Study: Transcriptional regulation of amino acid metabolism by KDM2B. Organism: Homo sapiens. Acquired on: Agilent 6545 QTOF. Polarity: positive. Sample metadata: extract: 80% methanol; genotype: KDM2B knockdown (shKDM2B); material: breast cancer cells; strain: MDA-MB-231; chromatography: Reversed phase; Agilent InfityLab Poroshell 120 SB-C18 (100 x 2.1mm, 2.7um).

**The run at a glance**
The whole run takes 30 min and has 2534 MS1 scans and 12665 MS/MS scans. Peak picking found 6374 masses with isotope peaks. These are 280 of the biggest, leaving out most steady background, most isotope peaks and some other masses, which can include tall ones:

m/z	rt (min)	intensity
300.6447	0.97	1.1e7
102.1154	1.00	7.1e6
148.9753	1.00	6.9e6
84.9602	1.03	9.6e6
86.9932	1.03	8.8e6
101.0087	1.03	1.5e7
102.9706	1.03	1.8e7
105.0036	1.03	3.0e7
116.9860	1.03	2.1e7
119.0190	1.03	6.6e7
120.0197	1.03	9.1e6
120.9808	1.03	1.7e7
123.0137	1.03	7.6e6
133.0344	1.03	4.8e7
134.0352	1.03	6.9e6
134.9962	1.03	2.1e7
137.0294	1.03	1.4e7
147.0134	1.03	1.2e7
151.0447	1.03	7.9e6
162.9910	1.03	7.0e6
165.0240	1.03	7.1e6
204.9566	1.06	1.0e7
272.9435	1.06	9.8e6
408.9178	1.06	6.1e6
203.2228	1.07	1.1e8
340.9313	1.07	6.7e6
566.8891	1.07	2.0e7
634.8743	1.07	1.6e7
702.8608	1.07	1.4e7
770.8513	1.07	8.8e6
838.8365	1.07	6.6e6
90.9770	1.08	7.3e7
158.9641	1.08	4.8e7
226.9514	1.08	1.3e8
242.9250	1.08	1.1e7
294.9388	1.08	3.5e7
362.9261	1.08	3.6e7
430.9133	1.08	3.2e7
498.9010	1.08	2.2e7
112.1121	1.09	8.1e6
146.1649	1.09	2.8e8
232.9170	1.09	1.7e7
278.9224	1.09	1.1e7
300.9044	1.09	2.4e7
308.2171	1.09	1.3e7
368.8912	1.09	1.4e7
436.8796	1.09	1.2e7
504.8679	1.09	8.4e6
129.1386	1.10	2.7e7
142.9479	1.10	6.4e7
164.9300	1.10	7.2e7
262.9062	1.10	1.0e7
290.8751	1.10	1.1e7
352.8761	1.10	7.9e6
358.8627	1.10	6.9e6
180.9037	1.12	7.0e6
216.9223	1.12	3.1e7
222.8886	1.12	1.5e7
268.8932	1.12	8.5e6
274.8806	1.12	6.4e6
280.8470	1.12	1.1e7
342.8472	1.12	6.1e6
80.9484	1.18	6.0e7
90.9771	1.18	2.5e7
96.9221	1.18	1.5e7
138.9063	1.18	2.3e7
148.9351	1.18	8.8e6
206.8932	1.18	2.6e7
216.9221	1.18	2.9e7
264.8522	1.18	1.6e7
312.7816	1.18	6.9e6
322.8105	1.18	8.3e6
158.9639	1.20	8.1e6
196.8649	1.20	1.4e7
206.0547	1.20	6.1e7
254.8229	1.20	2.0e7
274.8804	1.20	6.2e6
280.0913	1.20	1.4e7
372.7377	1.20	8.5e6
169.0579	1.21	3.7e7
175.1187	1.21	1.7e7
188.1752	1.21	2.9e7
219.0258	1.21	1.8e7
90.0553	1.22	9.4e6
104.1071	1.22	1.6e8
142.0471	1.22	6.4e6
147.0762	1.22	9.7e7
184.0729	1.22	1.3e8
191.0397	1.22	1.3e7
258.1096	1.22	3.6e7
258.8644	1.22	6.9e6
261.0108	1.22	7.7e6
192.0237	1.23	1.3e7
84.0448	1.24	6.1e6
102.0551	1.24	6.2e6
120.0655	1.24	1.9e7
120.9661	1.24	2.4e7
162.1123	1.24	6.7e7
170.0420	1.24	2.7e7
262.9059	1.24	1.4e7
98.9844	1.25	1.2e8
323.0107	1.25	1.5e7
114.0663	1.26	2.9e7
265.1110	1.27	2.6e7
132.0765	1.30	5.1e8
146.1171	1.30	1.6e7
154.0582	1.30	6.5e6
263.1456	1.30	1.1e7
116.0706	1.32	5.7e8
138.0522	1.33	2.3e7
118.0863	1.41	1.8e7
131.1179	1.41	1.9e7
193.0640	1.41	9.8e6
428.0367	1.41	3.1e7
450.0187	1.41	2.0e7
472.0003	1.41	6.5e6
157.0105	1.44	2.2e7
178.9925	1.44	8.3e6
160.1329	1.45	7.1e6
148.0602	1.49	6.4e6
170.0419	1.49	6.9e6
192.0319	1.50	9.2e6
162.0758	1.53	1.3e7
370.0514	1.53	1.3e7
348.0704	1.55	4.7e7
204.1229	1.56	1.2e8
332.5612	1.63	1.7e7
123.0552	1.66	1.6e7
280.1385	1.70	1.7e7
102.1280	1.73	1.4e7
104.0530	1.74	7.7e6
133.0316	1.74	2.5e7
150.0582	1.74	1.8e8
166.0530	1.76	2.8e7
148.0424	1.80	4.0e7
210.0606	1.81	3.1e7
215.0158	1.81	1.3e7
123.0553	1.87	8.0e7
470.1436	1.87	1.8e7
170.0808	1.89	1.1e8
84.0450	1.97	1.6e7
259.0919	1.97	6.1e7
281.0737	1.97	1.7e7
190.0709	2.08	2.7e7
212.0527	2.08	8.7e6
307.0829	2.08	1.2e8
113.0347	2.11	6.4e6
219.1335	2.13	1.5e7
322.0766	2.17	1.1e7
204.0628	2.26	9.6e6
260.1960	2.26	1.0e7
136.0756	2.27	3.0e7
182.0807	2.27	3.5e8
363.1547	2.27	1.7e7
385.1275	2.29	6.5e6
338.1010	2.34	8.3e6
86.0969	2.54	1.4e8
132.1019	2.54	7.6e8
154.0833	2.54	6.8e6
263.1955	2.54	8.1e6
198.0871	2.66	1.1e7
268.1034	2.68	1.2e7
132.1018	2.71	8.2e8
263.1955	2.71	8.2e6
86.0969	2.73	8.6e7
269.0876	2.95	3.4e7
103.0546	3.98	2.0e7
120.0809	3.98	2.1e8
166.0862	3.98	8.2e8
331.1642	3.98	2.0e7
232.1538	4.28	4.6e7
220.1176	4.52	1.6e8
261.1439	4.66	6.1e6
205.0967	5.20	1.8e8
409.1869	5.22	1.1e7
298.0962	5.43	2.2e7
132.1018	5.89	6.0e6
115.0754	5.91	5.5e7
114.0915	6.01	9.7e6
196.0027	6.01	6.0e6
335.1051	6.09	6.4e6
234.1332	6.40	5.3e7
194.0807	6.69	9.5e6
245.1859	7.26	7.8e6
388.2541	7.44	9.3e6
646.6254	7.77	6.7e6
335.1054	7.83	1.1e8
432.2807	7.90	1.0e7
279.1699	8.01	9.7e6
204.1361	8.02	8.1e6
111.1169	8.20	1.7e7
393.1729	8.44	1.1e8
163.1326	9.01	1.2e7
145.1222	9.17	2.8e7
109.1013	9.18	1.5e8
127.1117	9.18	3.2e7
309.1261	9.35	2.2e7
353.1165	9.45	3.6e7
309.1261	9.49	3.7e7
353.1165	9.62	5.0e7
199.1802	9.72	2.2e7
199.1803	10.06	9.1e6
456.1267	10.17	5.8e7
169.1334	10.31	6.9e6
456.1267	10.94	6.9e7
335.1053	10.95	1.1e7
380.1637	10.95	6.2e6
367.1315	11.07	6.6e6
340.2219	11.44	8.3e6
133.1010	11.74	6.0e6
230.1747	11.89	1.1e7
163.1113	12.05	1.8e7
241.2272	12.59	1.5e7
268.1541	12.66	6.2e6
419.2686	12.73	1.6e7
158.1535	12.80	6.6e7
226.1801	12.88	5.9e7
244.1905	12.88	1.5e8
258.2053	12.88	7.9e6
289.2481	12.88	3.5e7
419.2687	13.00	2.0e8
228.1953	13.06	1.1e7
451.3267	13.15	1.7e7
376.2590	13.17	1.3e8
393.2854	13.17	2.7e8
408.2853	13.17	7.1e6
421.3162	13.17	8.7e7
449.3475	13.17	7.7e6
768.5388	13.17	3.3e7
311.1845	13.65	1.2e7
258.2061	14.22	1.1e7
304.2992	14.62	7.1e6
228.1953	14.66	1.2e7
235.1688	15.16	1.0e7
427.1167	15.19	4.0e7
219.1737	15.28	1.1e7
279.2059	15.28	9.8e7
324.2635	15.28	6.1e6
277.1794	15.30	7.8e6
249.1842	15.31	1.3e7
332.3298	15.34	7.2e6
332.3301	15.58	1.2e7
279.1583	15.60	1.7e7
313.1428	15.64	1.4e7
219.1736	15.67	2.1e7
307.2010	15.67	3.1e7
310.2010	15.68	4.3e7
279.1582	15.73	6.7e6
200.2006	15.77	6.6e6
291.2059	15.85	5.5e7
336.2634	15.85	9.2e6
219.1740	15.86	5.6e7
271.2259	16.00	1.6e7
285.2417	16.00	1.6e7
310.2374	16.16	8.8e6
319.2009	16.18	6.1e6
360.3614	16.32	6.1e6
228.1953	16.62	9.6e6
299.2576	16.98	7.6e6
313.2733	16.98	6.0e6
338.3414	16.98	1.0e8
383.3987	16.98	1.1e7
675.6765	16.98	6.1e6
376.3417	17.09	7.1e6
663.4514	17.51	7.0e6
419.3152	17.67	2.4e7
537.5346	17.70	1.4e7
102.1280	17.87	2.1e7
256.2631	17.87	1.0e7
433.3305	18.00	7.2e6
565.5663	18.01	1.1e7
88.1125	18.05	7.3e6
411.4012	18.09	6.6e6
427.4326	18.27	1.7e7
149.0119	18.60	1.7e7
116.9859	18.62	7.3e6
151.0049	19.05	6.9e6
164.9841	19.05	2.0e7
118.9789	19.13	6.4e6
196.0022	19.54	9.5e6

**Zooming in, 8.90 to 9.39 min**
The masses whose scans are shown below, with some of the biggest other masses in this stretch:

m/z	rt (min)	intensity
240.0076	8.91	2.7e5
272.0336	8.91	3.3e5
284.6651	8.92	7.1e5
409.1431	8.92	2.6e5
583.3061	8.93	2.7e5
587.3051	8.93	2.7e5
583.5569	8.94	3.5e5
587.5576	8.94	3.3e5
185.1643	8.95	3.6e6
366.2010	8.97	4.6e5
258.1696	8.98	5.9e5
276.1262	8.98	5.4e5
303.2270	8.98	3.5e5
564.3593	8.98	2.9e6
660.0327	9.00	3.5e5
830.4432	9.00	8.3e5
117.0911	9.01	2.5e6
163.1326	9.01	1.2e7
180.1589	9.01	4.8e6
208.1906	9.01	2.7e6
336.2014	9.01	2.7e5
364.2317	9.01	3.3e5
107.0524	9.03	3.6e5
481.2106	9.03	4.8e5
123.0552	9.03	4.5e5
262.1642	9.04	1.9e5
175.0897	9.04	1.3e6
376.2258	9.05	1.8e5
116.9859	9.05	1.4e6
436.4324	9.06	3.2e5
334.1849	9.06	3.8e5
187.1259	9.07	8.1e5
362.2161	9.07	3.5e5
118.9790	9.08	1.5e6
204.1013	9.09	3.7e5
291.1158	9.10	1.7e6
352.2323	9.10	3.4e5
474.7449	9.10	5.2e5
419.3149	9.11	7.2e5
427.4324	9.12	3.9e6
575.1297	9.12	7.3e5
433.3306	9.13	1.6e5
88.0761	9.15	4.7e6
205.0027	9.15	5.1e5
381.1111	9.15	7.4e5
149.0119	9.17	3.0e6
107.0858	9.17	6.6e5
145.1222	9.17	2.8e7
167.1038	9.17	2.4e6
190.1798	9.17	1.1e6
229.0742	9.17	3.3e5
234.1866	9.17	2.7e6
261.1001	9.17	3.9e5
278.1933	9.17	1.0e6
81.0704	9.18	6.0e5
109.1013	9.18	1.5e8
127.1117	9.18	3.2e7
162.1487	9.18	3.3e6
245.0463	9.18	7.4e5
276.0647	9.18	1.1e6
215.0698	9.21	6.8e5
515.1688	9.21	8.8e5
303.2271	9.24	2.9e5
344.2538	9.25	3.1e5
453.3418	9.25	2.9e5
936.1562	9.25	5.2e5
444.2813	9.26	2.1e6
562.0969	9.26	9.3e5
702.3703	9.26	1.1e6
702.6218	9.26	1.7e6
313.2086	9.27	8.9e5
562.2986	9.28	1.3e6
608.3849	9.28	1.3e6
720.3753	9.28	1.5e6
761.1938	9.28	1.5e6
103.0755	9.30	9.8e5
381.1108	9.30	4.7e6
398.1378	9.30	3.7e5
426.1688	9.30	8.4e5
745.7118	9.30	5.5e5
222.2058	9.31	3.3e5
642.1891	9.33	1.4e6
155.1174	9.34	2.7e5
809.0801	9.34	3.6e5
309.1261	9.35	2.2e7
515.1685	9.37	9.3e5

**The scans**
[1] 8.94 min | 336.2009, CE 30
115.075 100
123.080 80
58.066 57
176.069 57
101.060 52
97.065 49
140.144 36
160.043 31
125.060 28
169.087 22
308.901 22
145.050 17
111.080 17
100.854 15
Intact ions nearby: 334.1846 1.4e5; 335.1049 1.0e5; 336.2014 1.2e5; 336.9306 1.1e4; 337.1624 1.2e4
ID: Best ion formula, uncertain: C15H30NO7+.
Fragment ions: 97.065 C6H9O+; 101.060 C5H9O2+; 111.080 C7H11O+; 115.075 C6H11O2+; 123.080 C8H11O+; 125.060 C7H9O2+; 145.050 C6H9O4+ (loss of C9H21NO3); 169.087 C9H13O3+

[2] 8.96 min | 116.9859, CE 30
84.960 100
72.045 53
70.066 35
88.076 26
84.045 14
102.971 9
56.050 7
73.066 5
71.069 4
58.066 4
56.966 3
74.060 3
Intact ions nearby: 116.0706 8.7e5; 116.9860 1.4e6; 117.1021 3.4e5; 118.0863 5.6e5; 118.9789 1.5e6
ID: Losses from the precursor: CH4O to 84.960. No confident formula. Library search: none.

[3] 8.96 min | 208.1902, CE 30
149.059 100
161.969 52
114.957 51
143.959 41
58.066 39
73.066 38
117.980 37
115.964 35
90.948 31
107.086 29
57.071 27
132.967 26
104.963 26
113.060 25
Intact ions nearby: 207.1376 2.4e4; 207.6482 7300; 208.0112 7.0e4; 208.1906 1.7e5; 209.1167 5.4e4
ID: Best ion formula, uncertain: C10H26NO3+. This ion alone may not settle the call. Some main peaks are unassigned, so the spectrum may be mixed.

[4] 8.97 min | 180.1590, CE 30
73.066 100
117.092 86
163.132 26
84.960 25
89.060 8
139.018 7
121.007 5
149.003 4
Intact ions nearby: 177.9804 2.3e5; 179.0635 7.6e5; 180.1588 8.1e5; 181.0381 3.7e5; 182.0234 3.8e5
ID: [M+NH4]+ of C8H18O3; best candidate, uncertain: Diethylene glycol diethyl ether, CCOCCOCCOCC. Likely class: Organooxygen compounds. This ion alone may not settle the call.
Fragment ions: 73.066 C4H9O+; 89.060 C4H9O2+; 117.092 C6H13O2+

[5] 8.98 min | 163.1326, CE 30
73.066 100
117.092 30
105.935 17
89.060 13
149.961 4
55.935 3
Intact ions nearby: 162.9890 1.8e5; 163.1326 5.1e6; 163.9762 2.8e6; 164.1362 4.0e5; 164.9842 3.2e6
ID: Appears at about the same time as scan 4, and the two masses fit one molecule, C8H18O3, as [M+NH4]+ there and [M+H]+ here. [M+H]+ of C8H18O3, probably Diethylene glycol diethyl ether, CCOCCOCCOCC. Likely class: Organooxygen compounds.
Structure candidates for C8H18O3 [M+H]+, most likely first: Diethylene glycol diethyl ether, CCOCCOCCOCC 0.75; 3,3-diethoxybutan-2-ol, CCOC(C)(OCC)C(C)O 0.03; something else 0.22
Fragment ions: 73.066 C4H9O+ (piece *CCOCC); 89.060 C4H9O2+ (piece *OCCOCC); 117.092 C6H13O2+ (loss of C2H6O)

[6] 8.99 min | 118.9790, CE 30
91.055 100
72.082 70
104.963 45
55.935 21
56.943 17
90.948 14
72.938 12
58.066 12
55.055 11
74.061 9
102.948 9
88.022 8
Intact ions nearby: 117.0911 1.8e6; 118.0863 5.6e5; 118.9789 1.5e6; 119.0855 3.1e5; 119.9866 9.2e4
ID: Reads as inorganic or metal-containing ion. A better scan would help confirm this.

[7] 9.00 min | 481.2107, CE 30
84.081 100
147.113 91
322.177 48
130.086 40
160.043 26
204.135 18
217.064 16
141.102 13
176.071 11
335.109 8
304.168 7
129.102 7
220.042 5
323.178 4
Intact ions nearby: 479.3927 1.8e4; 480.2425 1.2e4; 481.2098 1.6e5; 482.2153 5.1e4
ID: Tentatively penicilloyl polylysine, CC1(C)SC(C(NC(=O)Cc2ccccc2)C(=O)NCCCCC(N)C(=O)O)NC1C(=O)O or a related isomer (C22H32N4O6S, [M+H]+).
Structure candidates for C22H32N4O6S [M+H]+, most likely first: penicilloyl polylysine, CC1(C)SC(C(NC(=O)Cc2ccccc2)C(=O)NCCCCC(N)C(=O)O)NC1C(=O)O 0.35; something else 0.65
Fragment ions: 84.081 C5H10N+; 129.102 C6H13N2O+; 130.086 C6H12NO2+; 141.102 C7H13N2O+; 147.113 C6H15N2O2+; 160.043 C6H10NO2S+; 176.071 C10H10NO2+; 204.135 C8H18N3O3+; 322.177 C16H24N3O4+ (loss of C6H9NO2S)

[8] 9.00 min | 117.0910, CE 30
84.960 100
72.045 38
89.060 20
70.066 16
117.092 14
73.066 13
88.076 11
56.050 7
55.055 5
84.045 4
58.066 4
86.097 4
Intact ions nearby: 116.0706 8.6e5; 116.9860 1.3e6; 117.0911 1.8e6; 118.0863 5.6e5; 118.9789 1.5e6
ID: Appears at about the same time as scan 5, whose fragments include this mass, so it may be a piece broken off in the ion source. Going by this scan only: Losses from the precursor: C2H4 to 89.060. Fragments with one fitting formula: 89.060 C4H9O2+, 88.076 C4H10NO+, 72.045 C3H6NO+. Often a marker: 89.060 (polyethylene glycol unit); isomers are possible. No confident formula. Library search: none.

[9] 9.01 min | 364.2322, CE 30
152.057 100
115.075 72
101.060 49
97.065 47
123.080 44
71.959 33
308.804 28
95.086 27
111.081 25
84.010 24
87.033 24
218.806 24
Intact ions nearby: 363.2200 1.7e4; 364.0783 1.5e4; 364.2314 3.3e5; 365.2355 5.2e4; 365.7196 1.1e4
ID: Best ion formula, uncertain: C17H34NO7+. This ion alone may not settle the call.
Fragment ions: 95.086 C7H11+; 97.065 C6H9O+; 101.060 C5H9O2+; 111.081 C7H11O+; 115.075 C6H11O2+; 123.080 C8H11O+

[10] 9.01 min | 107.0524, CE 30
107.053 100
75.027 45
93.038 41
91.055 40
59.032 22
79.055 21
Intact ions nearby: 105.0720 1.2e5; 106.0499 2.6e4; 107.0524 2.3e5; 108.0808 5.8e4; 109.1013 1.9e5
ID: C4H11OS+; most likely C4H10OS as [M+H]+. No structure assigned. A better scan would help confirm this.
Fragment ions: 75.027 C3H7S+ (loss of CH4O); 93.038 C3H9OS+ (loss of CH2); 107.053 C4H11OS+ (precursor)

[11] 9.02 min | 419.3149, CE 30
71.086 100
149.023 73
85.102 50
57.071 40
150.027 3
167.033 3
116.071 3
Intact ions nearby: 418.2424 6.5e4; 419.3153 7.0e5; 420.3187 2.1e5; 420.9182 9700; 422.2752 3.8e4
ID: Fragments with one fitting formula: 85.102 C6H13+, 71.086 C5H11+. No confident formula. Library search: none.

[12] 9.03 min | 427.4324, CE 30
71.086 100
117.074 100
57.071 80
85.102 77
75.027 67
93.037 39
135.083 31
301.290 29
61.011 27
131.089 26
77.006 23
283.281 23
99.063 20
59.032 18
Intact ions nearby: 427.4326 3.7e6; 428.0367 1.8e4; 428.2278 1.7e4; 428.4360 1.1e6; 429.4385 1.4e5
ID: Fragments with one fitting formula: 85.102 C6H13+, 71.086 C5H11+. No confident formula. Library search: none.

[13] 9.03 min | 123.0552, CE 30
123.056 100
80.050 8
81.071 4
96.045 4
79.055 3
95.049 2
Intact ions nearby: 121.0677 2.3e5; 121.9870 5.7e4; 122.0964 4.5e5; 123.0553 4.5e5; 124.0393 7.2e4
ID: C6H7N2O+; most likely C6H6N2O as [M+H]+. No structure assigned.
Fragment ions: 80.050 C5H6N+ (loss of HNCO); 96.045 C5H6NO+ (loss of HCN); 123.056 C6H7N2O+ (precursor)

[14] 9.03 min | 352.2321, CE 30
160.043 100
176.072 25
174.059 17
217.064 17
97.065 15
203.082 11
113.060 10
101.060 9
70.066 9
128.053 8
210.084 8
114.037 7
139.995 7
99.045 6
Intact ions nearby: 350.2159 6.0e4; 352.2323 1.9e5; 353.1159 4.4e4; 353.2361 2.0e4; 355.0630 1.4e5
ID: Best ion formula, uncertain: C16H34NO7+. A better scan would help confirm this. Some main peaks are unassigned, so the spectrum may be mixed.

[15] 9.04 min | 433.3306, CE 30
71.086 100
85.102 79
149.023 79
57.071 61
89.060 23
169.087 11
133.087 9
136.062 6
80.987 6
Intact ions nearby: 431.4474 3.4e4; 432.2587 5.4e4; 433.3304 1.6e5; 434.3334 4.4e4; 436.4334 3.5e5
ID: C27H45O4+; most likely C27H44O4 as [M+H]+. No structure assigned.
Structure candidates for C27H44O4 [M+H]+, most likely first: CC(C)CCCCCCCOC(=O)c1ccccc1C(=O)OCCCCCCC(C)C 0.14; 2-O-decyl 1-O-nonyl benzene-1,2-dicarboxylate, CCCCCCCCCCOC(=O)c1ccccc1C(=O)OCCCCCCCCC 0.09; something else 0.77
Fragment ions: 57.071 C4H9+; 71.086 C5H11+; 85.102 C6H13+; 149.023 C8H5O3+; 169.087 C9H13O3+

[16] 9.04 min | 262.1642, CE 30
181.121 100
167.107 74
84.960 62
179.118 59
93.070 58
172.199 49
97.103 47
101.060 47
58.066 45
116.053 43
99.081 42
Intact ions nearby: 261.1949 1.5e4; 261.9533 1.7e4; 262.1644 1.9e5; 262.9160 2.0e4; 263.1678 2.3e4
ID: Best ion formula, uncertain: C12H24NO5+. A better scan would help confirm this.

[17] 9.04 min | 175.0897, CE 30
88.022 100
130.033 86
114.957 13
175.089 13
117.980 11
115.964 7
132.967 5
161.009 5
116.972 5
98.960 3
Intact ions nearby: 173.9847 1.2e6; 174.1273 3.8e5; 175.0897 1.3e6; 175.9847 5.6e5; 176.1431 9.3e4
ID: C7H15N2OS+; most likely C7H14N2OS as [M+H]+. No structure assigned.
Structure candidates for C7H14N2OS [M+H]+, most likely first: N,N-dimethylmorpholine-4-carbothioamide, CN(C)C(=S)N1CCOCC1 0.37; something else 0.63
Fragment ions: 88.022 C3H6NS+ (loss of C4H9NO); 130.033 C5H8NOS+ (loss of C2H7N); 175.089 C7H15N2OS+ (precursor)

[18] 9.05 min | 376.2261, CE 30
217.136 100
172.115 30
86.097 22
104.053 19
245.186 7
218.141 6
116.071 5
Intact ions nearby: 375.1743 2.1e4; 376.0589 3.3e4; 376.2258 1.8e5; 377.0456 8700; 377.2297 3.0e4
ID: C17H34N3O4S+; most likely C17H33N3O4S as [M+H]+. No structure assigned.

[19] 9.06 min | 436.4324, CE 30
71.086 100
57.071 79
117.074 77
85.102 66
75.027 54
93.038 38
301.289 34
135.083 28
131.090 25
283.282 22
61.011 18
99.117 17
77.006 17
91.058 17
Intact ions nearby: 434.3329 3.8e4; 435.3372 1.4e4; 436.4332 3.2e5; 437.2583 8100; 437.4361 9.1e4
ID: Fragments with one fitting formula: 99.117 C7H15+, 85.102 C6H13+, 71.086 C5H11+. No confident formula. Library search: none.

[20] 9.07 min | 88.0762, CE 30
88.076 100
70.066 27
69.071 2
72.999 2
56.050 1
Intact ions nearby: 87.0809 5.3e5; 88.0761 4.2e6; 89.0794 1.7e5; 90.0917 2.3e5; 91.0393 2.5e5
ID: Losses from the precursor: H2O to 70.066. No confident formula. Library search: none.

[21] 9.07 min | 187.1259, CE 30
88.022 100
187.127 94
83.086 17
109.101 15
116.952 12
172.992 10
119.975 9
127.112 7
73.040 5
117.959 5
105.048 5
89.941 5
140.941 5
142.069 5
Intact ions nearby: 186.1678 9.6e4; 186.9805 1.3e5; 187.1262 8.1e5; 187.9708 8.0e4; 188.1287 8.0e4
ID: [M+H]+ of C9H18N2S; best candidate, uncertain: 3-cyclohexyl-1,1-dimethylthiourea, CN(C)C(=S)NC1CCCCC1.
Structure candidates for C9H18N2S [M+H]+, most likely first: 3-cyclohexyl-1,1-dimethylthiourea, CN(C)C(=S)NC1CCCCC1 0.59; something else 0.41
Fragment ions: 83.086 C6H11+ (loss of C3H8N2S); 88.022 C3H6NS+ (loss of C6H13N); 105.048 C3H9N2S+ (loss of C6H10); 109.101 C8H13+ (loss of CH6N2S); 142.069 C7H12NS+ (loss of C2H7N); 187.127 C9H19N2S+ (precursor)

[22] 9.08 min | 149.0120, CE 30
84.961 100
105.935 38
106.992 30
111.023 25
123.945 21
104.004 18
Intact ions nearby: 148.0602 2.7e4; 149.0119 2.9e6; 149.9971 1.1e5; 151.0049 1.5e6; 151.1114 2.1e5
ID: Reads as inorganic or metal-containing ion. A better scan would help confirm this.

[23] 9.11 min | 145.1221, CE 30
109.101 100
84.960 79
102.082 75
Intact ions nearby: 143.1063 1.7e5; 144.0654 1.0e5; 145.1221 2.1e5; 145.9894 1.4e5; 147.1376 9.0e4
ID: C8H17O2+; most likely C8H16O2 as [M+H]+. No structure assigned.

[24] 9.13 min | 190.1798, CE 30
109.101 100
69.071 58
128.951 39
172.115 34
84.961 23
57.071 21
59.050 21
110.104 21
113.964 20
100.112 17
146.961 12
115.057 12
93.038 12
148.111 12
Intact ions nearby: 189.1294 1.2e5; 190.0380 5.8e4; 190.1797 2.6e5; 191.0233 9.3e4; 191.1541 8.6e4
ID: C10H24NO2+; most likely C10H20O2 as [M+NH4]+. No structure assigned.
Fragment ions: 57.071 C4H9+ (loss of C6H15NO2); 59.050 C3H7O+ (loss of C7H17NO); 69.071 C5H9+; 109.101 C8H13+

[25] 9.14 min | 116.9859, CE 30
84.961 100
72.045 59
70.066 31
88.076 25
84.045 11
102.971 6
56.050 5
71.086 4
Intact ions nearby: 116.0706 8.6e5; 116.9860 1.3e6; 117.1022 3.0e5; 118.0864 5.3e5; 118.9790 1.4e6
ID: Losses from the precursor: CH4O to 84.961. No confident formula. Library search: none.

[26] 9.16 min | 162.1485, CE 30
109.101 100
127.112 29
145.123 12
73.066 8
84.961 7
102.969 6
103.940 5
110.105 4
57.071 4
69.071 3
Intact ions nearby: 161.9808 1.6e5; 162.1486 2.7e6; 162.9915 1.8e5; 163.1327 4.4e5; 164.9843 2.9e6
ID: Appears at about the same time as scan 23, and the two masses fit one molecule, C8H16O2, as [M+H]+ there and [M+NH4]+ here. That would make the ion C8H20NO2+.
Fragment ions: 73.066 C4H9O+ (loss of C4H11NO); 109.101 C8H13+ (loss of 2 H2O + NH3); 127.112 C8H15O+ (loss of H2O + NH3); 145.123 C8H17O2+ (loss of NH3)

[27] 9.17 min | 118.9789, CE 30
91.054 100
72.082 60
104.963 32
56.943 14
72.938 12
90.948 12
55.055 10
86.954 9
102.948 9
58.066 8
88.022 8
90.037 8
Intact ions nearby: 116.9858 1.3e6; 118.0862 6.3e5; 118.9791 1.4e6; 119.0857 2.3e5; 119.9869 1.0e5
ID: Reads as inorganic or metal-containing ion. A better scan would help confirm this.

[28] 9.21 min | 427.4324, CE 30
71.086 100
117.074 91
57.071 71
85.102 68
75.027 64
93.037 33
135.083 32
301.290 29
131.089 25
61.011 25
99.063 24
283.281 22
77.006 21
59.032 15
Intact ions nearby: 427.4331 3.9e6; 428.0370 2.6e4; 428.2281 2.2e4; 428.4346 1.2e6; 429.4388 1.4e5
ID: Fragments with one fitting formula: 85.102 C6H13+, 71.086 C5H11+. No confident formula. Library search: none.

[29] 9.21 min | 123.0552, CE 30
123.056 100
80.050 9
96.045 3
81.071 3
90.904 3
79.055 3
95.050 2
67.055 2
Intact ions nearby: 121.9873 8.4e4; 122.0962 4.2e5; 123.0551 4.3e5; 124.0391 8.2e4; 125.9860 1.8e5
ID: [M+H]+ of C6H6N2O; probably Nicotinamide, NC(=O)c1cccnc1 or a near isomer.
Structure candidates for C6H6N2O [M+H]+, most likely first: Nicotinamide, NC(=O)c1cccnc1 0.44; Isonicotinamide, NC(=O)c1ccncc1 0.05; something else 0.51
Fragment ions: 67.055 C5H7+ (loss of CN2O); 80.050 C5H6N+ (loss of HNCO); 96.045 C5H6NO+ (loss of HCN); 123.056 C6H7N2O+ (precursor)

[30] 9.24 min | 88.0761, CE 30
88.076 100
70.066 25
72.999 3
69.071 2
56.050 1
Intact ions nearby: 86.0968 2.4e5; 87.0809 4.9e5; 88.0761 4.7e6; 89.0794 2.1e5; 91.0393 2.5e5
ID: Composition C4H10NO+; not identified further.
Structure candidates, most likely first: Diethanolamine, OCCNCCO as [M+H-H2O]+ 0.28; 1,2-dimethylaziridin-2-ol, CN1CC1(C)O as [M+H]+ 0.05; 2-(1-Aziridinyl)ethanol, OCCN1CC1 as [M+H]+ 0.04; something else 0.63
Fragment ions: 56.050 C3H6N+ (loss of CH4O); 70.066 C4H8N+ (loss of H2O); 88.076 C4H10NO+ (precursor)

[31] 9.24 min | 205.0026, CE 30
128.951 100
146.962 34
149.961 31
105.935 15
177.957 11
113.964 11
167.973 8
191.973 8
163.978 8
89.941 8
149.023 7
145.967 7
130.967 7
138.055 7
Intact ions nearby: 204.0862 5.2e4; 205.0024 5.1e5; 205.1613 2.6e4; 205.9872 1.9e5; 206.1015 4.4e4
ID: Reads as inorganic or metal-containing ion.

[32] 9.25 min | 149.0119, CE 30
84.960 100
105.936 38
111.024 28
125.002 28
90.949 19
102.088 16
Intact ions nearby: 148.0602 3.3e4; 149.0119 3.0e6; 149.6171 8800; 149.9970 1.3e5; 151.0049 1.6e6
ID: Reads as inorganic or metal-containing ion. A better scan would help confirm this.

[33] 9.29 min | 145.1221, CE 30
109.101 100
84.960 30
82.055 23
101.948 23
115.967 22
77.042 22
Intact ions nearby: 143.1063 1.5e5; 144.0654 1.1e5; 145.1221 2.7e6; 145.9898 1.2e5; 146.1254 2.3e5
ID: Composition C8H17O2+; not identified further. Some main peaks are unassigned, so the spectrum may be mixed.

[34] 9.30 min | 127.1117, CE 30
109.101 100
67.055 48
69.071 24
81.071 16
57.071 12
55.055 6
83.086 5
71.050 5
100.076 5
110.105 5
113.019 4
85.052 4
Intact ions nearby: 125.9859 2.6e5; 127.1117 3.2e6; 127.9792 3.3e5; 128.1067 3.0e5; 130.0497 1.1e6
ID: C8H15O+; most likely C8H14O as [M+H]+. No structure assigned.
Structure candidates for C8H14O [M+H]+, most likely first: sulcatone, CC(=O)CCC=C(C)C 0.44; 5-Octen-2-one, CCC=CCCC(C)=O 0.05; 3,5-dimethylcyclohexanone, CC1CC(=O)CC(C)C1 0.04; 5-Methyl-5-hepten-2-one, CC=C(C)CCC(C)=O 0.03; something else 0.44
Fragment ions: 55.055 C4H7+ (loss of C4H8O); 57.071 C4H9+ (loss of C4H6O); 67.055 C5H7+ (loss of C3H8O); 69.071 C5H9+ (loss of C3H6O); 71.050 C4H7O+ (loss of C4H8); 81.071 C6H9+ (loss of C2H6O); 83.086 C6H11+ (loss of C2H4O); 109.101 C8H13+ (loss of H2O)

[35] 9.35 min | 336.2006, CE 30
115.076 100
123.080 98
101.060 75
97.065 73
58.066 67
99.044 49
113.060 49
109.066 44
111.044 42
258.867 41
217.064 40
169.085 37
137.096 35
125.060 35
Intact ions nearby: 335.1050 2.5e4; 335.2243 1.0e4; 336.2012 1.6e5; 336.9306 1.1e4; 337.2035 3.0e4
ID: Composition C15H30NO7+; not identified further.
Fragment ions: 97.065 C6H9O+; 99.044 C5H7O2+; 101.060 C5H9O2+; 109.066 C7H9O+; 111.044 C6H7O2+; 113.060 C6H9O2+; 115.076 C6H11O2+; 123.080 C8H11O+; 125.060 C7H9O2+; 137.096 C9H13O+

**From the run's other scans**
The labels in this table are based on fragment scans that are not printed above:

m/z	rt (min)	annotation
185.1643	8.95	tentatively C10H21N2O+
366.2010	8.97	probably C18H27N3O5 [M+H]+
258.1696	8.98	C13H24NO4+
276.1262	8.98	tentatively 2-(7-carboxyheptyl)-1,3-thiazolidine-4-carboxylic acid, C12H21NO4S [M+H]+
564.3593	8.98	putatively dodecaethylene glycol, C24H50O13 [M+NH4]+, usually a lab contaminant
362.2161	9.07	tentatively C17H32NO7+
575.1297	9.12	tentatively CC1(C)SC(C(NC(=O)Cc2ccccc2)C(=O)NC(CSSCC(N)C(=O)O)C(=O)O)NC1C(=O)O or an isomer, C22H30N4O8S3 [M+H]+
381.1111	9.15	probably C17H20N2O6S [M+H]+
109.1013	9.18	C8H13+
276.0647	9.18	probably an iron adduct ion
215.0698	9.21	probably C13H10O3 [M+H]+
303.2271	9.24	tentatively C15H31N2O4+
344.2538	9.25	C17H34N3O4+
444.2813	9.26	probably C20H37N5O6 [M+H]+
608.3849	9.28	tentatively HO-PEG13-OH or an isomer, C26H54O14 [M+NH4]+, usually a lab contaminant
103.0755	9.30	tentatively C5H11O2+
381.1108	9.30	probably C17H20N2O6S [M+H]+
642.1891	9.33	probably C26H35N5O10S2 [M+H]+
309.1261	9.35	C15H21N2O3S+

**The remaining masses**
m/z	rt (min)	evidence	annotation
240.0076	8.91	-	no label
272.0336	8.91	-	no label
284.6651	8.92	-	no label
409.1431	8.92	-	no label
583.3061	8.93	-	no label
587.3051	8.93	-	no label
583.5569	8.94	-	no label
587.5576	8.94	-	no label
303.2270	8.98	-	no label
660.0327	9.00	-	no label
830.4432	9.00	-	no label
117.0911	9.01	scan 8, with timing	probably an in-source fragment of the molecule that gives 163.1326 (likely Diethylene glycol diethyl ether), usually a lab contaminant
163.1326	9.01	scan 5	likely Diethylene glycol diethyl ether, C8H18O3 [M+H]+, usually a lab contaminant
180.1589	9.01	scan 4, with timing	probably [M+NH4]+ of the molecule that gives 163.1326 (likely Diethylene glycol diethyl ether), usually a lab contaminant
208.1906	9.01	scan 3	tentatively C10H26NO3+ (the spectrum may be mixed)
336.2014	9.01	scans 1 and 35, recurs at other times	tentatively C15H30NO7+ (perhaps background, or a peak's tail)
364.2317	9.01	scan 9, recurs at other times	tentatively C17H34NO7+ (perhaps background, or a peak's tail)
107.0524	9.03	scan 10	probably C4H10OS [M+H]+
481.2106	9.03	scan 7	tentatively penicilloyl polylysine or an isomer, C22H32N4O6S [M+H]+
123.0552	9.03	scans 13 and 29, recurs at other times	likely Nicotinamide or an isomer, C6H6N2O [M+H]+ (perhaps background, or a peak's tail)
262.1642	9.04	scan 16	tentatively C12H24NO5+
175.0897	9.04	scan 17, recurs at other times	probably C7H14N2OS [M+H]+ (perhaps background, or a peak's tail)
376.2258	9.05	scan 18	probably C17H33N3O4S [M+H]+
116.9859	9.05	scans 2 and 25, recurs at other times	no label (perhaps background, or a peak's tail)
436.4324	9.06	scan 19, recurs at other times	no label (perhaps background, or a peak's tail)
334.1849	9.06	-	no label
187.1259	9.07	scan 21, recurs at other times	tentatively 3-cyclohexyl-1,1-dimethylthiourea, C9H18N2S [M+H]+ (perhaps background, or a peak's tail)
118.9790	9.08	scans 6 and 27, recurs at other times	probably an inorganic or metal-containing ion (perhaps background, or a peak's tail)
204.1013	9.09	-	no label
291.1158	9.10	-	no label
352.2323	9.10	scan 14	tentatively C16H34NO7+ (the spectrum may be mixed)
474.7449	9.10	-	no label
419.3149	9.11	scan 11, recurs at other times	no label (perhaps background, or a peak's tail)
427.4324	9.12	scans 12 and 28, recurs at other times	no label (perhaps background, or a peak's tail)
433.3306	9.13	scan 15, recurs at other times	probably C27H44O4 [M+H]+ (perhaps background, or a peak's tail)
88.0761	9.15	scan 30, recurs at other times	C4H10NO+ (perhaps background, or a peak's tail)
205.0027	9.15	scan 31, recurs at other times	probably an inorganic or metal-containing ion (perhaps background, or a peak's tail)
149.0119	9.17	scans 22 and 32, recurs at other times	probably an inorganic or metal-containing ion (perhaps background, or a peak's tail)
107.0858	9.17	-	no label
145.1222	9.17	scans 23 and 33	probably C8H16O2 [M+H]+
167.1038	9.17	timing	probably [M+Na]+ of the molecule that gives 145.1222 (C8H16O2)
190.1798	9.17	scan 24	probably C10H20O2 [M+NH4]+
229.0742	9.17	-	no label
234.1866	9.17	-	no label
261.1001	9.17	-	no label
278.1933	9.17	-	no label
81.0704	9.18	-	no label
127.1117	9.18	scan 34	probably C8H14O [M+H]+
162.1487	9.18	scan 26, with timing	probably [M+NH4]+ of the molecule that gives 145.1222 (C8H16O2)
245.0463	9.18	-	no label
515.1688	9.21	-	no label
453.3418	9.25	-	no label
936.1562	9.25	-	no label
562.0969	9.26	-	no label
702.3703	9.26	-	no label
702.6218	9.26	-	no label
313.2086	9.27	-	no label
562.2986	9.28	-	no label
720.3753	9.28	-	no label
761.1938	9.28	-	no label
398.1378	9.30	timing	probably [M+NH4]+ of the molecule that gives 381.1108 (C17H20N2O6S)
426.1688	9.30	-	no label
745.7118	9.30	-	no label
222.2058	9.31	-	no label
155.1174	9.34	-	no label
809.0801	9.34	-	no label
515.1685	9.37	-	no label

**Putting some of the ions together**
- At 9.01 min, 3 masses probably come from one molecule, likely Diethylene glycol diethyl ether (C8H18O3), usually a lab contaminant: 163.1326 [M+H]+, 180.1589 [M+NH4]+ and 117.0911 fragment.
- At 9.17 min, 3 masses probably come from one molecule, C8H16O2: 145.1222 [M+H]+, 167.1038 [M+Na]+ and 162.1487 [M+NH4]+.
- At 9.30 min, 2 masses probably come from one molecule, C17H20N2O6S: 381.1108 [M+H]+ and 398.1378 [M+NH4]+.